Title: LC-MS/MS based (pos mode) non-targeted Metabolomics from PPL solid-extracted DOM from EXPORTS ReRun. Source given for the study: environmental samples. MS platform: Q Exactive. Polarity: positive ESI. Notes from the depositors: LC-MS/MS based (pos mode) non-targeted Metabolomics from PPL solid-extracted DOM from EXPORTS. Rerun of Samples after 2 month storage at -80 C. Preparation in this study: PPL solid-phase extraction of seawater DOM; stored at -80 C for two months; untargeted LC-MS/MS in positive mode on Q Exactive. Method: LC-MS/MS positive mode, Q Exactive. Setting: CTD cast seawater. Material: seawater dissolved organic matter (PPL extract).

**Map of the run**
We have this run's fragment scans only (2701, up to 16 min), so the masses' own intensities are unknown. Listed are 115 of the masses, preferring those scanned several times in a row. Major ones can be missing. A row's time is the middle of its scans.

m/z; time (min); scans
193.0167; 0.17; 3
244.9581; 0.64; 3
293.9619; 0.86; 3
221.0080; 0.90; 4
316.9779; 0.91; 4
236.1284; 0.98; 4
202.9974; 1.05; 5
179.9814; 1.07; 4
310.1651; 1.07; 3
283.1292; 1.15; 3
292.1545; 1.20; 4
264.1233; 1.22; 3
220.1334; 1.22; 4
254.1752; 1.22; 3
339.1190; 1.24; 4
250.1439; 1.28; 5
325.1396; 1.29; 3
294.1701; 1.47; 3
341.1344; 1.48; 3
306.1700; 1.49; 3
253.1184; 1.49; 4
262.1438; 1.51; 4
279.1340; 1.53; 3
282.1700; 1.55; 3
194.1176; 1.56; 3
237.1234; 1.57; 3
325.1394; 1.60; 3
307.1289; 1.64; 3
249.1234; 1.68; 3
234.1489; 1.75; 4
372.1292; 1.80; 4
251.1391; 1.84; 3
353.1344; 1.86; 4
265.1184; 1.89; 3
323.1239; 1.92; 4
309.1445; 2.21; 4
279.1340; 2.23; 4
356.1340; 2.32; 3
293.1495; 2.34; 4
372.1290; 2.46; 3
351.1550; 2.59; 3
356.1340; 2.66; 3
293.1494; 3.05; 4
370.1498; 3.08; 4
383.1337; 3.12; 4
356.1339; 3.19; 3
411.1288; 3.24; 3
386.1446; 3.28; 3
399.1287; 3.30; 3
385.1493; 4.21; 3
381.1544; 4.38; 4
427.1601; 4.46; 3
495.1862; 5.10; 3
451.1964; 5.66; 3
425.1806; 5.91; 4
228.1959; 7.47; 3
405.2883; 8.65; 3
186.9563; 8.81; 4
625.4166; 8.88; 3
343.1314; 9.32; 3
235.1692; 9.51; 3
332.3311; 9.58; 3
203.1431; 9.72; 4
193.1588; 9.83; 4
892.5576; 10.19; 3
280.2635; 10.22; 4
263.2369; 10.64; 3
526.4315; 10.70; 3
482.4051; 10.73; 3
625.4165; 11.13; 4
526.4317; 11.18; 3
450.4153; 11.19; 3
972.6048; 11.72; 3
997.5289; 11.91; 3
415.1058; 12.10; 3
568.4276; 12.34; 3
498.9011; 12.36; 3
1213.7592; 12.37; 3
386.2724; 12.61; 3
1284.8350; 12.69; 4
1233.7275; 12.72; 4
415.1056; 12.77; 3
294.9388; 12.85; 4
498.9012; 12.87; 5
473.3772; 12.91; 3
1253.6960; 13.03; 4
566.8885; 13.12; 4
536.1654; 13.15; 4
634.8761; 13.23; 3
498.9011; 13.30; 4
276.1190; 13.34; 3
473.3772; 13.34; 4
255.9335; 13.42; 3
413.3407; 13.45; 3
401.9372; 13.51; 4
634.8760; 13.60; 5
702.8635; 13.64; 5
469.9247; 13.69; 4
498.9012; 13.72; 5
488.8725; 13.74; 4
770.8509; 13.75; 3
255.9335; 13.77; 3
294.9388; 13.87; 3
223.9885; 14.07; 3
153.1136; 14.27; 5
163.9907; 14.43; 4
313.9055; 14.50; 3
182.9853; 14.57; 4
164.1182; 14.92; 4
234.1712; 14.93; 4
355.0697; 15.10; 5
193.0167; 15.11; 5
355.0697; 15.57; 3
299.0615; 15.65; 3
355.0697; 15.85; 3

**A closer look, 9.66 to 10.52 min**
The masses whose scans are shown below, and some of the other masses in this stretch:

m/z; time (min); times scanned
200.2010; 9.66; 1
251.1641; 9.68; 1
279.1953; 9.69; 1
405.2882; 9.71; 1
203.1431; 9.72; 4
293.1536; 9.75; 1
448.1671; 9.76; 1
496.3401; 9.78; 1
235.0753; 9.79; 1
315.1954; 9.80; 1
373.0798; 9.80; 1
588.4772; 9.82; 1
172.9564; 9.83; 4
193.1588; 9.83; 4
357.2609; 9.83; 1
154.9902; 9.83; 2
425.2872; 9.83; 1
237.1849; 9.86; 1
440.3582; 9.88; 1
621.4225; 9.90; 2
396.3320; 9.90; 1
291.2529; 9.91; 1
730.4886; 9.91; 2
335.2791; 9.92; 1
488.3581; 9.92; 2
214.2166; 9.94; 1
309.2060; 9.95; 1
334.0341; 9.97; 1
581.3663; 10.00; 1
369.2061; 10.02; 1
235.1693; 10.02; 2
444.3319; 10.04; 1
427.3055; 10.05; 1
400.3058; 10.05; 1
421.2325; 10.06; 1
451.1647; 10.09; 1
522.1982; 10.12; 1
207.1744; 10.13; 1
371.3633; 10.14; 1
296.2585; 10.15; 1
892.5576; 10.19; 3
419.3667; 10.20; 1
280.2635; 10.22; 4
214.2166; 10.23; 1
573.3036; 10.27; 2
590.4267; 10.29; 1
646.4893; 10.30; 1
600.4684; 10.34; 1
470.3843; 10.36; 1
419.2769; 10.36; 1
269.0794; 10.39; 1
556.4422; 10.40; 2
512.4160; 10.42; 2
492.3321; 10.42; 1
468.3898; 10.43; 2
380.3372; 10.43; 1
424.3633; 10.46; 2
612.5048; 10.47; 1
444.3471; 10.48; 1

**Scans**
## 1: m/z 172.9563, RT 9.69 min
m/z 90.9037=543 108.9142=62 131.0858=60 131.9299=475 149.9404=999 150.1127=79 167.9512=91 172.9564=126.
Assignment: Likely inorganic or metal-containing ion. Confidence 0.80.

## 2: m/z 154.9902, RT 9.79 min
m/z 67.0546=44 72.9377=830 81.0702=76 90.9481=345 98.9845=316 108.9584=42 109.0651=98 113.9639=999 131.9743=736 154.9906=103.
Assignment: Likely inorganic or metal-containing ion. Confidence 0.80.

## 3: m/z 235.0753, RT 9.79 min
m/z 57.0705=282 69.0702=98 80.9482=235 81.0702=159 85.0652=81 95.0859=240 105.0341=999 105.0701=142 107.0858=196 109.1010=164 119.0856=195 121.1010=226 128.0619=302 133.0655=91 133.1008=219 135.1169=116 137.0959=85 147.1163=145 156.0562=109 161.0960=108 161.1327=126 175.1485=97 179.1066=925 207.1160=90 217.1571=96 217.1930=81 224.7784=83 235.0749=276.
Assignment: Small ions: 156.0562 C9H6N3+, 107.0858 C8H11+, 95.0859 C7H11+, 85.0652 C5H9O+, 81.0702 C6H9+, 69.0702 C5H9+, 57.0705 C4H9+.

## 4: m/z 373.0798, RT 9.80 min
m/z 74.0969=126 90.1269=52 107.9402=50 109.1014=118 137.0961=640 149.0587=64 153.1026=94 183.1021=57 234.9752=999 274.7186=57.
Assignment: Tentative composition C20H22BrO2+. Another ion of the same compound would help confirm this. Confidence 0.61.
Peak formulas, by exact mass: 109.1014: C8H13+ | 137.0961: C9H13O+ | 234.9752: C11H8BrO+

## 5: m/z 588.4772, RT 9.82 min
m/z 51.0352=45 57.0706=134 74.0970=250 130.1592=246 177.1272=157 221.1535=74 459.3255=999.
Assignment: Small ions: 130.1592 C8H20N+, 74.0970 C4H12N+.

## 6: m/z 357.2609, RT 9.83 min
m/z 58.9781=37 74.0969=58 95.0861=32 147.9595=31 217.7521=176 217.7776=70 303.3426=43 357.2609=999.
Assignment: Ion formula C18H38NaO5+; adduct and structure open. Another ion of the same compound would help confirm this.

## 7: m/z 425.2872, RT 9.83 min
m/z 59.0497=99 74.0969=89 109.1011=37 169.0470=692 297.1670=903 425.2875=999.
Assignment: Likely formula C22H42O6 ([M+Na]+, ion C22H42NaO6+).

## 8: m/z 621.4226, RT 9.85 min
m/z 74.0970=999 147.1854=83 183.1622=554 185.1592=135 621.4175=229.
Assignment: Small ions: 74.0970 C4H12N+. Tentative formulas, best first: C33H57N4O7+, score 0.09.

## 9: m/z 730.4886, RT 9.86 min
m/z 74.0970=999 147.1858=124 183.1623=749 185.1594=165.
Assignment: Small ions: 74.0970 C4H12N+. Tentative formulas, best first: C42H68NO9+, score 0.62. If right, neutral C42H67NO9, [M+H]+.

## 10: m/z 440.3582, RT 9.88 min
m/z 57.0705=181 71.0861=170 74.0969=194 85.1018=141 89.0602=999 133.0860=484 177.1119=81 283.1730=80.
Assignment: Tentatively CCCCCCCCCCOCCOCCOCCOCCOCCOCCO or a related isomer (C22H46O7, [M+NH4]+). Confidence 0.62.
Peak formulas, by exact mass: 57.0705: C4H9+ | 71.0861: C5H11+ | 85.1018: C6H13+ | 89.0602: C4H9O2+ | 133.0860: C6H13O3+ | 177.1119: C8H17O4+

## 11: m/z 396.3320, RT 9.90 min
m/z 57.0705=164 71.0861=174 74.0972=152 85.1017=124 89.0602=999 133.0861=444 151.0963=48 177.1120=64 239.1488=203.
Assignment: Tentatively 2-[2-[2-[2-(2-decoxyethoxy)ethoxy]ethoxy]ethoxy]ethanol, CCCCCCCCCCOCCOCCOCCOCCOCCO or a related isomer (C20H42O6, [M+NH4]+). Confidence 0.50.
Peak formulas, by exact mass: 57.0705: C4H9+ | 71.0861: C5H11+ | 85.1017: C6H13+ | 89.0602: C4H9O2+ | 133.0861: C6H13O3+ | 151.0963: C6H15O4+ | 177.1120: C8H17O4+ | 239.1488: C10H23O6+

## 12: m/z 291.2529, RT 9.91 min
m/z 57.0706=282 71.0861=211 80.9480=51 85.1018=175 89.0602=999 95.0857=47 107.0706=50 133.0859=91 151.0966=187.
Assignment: Tentatively 2-[2-(2-decoxyethoxy)ethoxy]ethanol, CCCCCCCCCCOCCOCCOCCO or a related isomer (C16H34O4, [M+H]+). Confidence 0.52.
Peak formulas, by exact mass: 57.0706: C4H9+ | 71.0861: C5H11+ | 85.1018: C6H13+ | 95.0857: C7H11+ | 107.0706: C4H11O3+ | 151.0966: C6H15O4+

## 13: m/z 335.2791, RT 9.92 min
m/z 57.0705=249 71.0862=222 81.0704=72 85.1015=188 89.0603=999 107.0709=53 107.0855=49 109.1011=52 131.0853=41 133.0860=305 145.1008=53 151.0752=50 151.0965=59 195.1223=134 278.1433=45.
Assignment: Tentatively 2-[2-[2-(2-decoxyethoxy)ethoxy]ethoxy]ethanol, CCCCCCCCCCOCCOCCOCCOCCO or a related isomer (C18H38O5, [M+H]+). Confidence 0.69.
Peak formulas, by exact mass: 57.0705: C4H9+ | 71.0862: C5H11+ | 81.0704: C6H9+ | 85.1015: C6H13+ | 107.0709: C4H11O3+ | 107.0855: C8H11+ | 109.1011: C8H13+ | 131.0853: C10H11+ | 145.1008: C11H13+ | 151.0965: C6H15O4+

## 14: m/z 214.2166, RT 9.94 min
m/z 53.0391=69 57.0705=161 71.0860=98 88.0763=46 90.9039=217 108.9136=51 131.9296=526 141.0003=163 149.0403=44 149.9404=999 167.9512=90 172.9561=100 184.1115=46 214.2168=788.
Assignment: Likely inorganic or metal-containing ion. Confidence 0.80.

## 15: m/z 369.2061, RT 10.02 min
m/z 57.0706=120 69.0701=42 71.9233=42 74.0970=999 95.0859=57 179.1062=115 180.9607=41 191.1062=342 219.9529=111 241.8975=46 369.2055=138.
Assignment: Small ions: 95.0859 C7H11+, 74.0970 C4H12N+.

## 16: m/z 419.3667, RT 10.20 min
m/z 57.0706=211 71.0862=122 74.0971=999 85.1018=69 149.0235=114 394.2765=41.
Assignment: Small ions: 149.0235 C8H5O3+, 85.1018 C6H13+, 74.0971 C4H12N+, 71.0862 C5H11+. Tentative formulas, best first: C23H51N2O2S+, score 0.46.

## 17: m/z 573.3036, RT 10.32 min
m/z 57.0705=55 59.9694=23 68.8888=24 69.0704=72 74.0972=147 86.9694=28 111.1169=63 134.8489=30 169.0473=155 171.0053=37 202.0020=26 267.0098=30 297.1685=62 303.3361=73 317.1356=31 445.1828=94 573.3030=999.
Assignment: Small ions: 111.1169 C8H15+, 69.0704 C5H9+, 57.0705 C4H9+.

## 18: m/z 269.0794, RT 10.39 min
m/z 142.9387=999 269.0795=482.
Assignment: Tentative formulas, best first: C12H22KS2+, score 0.08.

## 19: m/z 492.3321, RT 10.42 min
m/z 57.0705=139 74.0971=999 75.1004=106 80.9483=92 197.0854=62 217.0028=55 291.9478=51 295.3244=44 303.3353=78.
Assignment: Small ions: 74.0971 C4H12N+, 57.0705 C4H9+. Tentative formulas, best first: C28H46NO6+, score 0.45.

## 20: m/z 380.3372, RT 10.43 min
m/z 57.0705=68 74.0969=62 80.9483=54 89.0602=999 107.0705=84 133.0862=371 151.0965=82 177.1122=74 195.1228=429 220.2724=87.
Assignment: Tentatively 3,6,9,12-Tetraoxatetracosan-1-ol, CCCCCCCCCCCCOCCOCCOCCOCCO or a related isomer (C20H42O5, [M+NH4]+). Confidence 0.68.
Peak formulas, by exact mass: 57.0705: C4H9+ | 107.0705: C4H11O3+ | 151.0965: C6H15O4+ | 195.1228: C8H19O5+

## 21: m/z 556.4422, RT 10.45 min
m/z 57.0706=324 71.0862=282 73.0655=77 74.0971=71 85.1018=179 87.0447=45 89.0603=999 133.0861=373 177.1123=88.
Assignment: Likely Octaethylene glycol monododecyl ether, CCCCCCCCCCCCOCCOCCOCCOCCOCCOCCOCCOCCO or a close isomer (C28H58O9, [M+NH4]+). Confidence 0.74. Class: Organooxygen compounds.
Peak formulas, by exact mass: 57.0706: C4H9+ | 71.0862: C5H11+ | 73.0655: C4H9O+ | 85.1018: C6H13+ | 87.0447: C4H7O2+ | 89.0603: C4H9O2+ | 133.0861: C6H13O3+ | 177.1123: C8H17O4+

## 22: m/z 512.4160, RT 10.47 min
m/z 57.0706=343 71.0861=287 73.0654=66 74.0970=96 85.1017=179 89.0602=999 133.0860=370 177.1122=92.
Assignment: Tentatively Dodecylheptaglycol, CCCCCCCCCCCCOCCOCCOCCOCCOCCOCCOCCO or a related isomer (C26H54O8, [M+NH4]+). Confidence 0.53.
Peak formulas, by exact mass: 57.0706: C4H9+ | 71.0861: C5H11+ | 73.0654: C4H9O+ | 85.1017: C6H13+ | 89.0602: C4H9O2+ | 133.0860: C6H13O3+ | 177.1122: C8H17O4+

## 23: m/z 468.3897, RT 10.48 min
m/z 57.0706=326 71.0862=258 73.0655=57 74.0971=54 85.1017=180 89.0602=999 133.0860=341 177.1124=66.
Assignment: Tentatively Hexaethylene glycol monododecyl ether, CCCCCCCCCCCCOCCOCCOCCOCCOCCOCCO or a related isomer (C24H50O7, [M+NH4]+). Confidence 0.57.
Peak formulas, by exact mass: 57.0706: C4H9+ | 71.0862: C5H11+ | 73.0655: C4H9O+ | 85.1017: C6H13+

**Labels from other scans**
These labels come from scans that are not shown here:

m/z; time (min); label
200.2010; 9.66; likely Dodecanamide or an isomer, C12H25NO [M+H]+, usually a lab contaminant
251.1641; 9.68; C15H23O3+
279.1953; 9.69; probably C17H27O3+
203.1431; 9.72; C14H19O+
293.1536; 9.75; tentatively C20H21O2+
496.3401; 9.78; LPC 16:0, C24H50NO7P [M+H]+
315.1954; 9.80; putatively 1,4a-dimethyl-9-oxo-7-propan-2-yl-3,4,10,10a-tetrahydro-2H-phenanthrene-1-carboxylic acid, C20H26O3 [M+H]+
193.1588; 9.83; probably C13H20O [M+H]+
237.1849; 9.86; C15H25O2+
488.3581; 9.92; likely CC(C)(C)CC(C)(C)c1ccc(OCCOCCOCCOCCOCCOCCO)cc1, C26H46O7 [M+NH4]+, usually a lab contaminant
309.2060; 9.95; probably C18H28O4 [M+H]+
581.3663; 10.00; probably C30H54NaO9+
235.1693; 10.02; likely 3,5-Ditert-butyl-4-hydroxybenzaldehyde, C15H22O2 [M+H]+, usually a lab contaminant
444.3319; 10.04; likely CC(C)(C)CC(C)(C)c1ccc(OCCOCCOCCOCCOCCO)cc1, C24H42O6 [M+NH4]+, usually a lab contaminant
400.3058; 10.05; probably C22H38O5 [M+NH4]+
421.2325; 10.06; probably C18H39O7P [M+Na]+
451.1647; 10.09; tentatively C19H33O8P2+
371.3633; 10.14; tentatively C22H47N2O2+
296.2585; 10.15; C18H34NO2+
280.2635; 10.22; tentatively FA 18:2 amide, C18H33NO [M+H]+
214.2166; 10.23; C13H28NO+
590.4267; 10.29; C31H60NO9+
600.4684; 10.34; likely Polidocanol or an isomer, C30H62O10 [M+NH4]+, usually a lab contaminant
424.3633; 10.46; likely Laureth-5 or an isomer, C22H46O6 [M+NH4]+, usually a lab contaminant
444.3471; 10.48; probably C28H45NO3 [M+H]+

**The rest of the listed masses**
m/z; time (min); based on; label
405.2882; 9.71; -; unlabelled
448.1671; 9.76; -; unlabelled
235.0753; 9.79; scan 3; unlabelled
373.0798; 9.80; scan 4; tentatively C20H22BrO2+
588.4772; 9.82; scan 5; unlabelled
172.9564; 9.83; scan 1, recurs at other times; probably an inorganic or metal-containing ion (perhaps background, or a peak's tail)
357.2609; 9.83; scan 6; probably C18H38NaO5+
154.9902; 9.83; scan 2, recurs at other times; probably an inorganic or metal-containing ion (perhaps background, or a peak's tail)
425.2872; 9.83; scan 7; probably C22H42O6 [M+Na]+
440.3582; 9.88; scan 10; tentatively CCCCCCCCCCOCCOCCOCCOCCOCCOCCO or an isomer, C22H46O7 [M+NH4]+, usually a lab contaminant
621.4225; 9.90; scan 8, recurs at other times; unlabelled (perhaps background, or a peak's tail)
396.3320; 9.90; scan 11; tentatively 2-[2-[2-[2-(2-decoxyethoxy)ethoxy]ethoxy]ethoxy]ethanol or an isomer, C20H42O6 [M+NH4]+, usually a lab contaminant
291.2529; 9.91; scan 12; tentatively 2-[2-(2-decoxyethoxy)ethoxy]ethanol or an isomer, C16H34O4 [M+H]+, usually a lab contaminant
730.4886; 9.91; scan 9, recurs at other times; unlabelled (perhaps background, or a peak's tail)
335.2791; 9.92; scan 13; tentatively 2-[2-[2-(2-decoxyethoxy)ethoxy]ethoxy]ethanol or an isomer, C18H38O5 [M+H]+, usually a lab contaminant
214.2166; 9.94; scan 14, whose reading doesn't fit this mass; unlabelled
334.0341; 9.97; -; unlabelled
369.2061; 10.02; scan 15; unlabelled
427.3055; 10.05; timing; probably [M+H]+ of the molecule that gives 444.3319 (likely CC(C)(C)CC(C)(C)c1ccc(OCCOCCOCCOCCOCCO)cc1), usually a lab contaminant
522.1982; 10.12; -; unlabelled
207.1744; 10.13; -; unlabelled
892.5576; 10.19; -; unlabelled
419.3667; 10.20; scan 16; unlabelled
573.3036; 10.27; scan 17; unlabelled
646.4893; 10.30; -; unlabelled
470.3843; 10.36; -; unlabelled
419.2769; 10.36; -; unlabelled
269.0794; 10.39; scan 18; unlabelled
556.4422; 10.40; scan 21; likely Octaethylene glycol monododecyl ether or an isomer, C28H58O9 [M+NH4]+, usually a lab contaminant
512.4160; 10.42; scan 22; tentatively Dodecylheptaglycol or an isomer, C26H54O8 [M+NH4]+, usually a lab contaminant
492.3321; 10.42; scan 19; unlabelled
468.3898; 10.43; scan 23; tentatively Hexaethylene glycol monododecyl ether or an isomer, C24H50O7 [M+NH4]+, usually a lab contaminant
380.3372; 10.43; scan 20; tentatively 3,6,9,12-Tetraoxatetracosan-1-ol or an isomer, C20H42O5 [M+NH4]+, usually a lab contaminant
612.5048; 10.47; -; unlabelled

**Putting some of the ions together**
- At 10.04 min, 2 masses probably come from one molecule, likely CC(C)(C)CC(C)(C)c1ccc(OCCOCCOCCOCCOCCO)cc1 (C24H42O6), usually a lab contaminant: 444.3319 [M+NH4]+ and 427.3055 [M+H]+.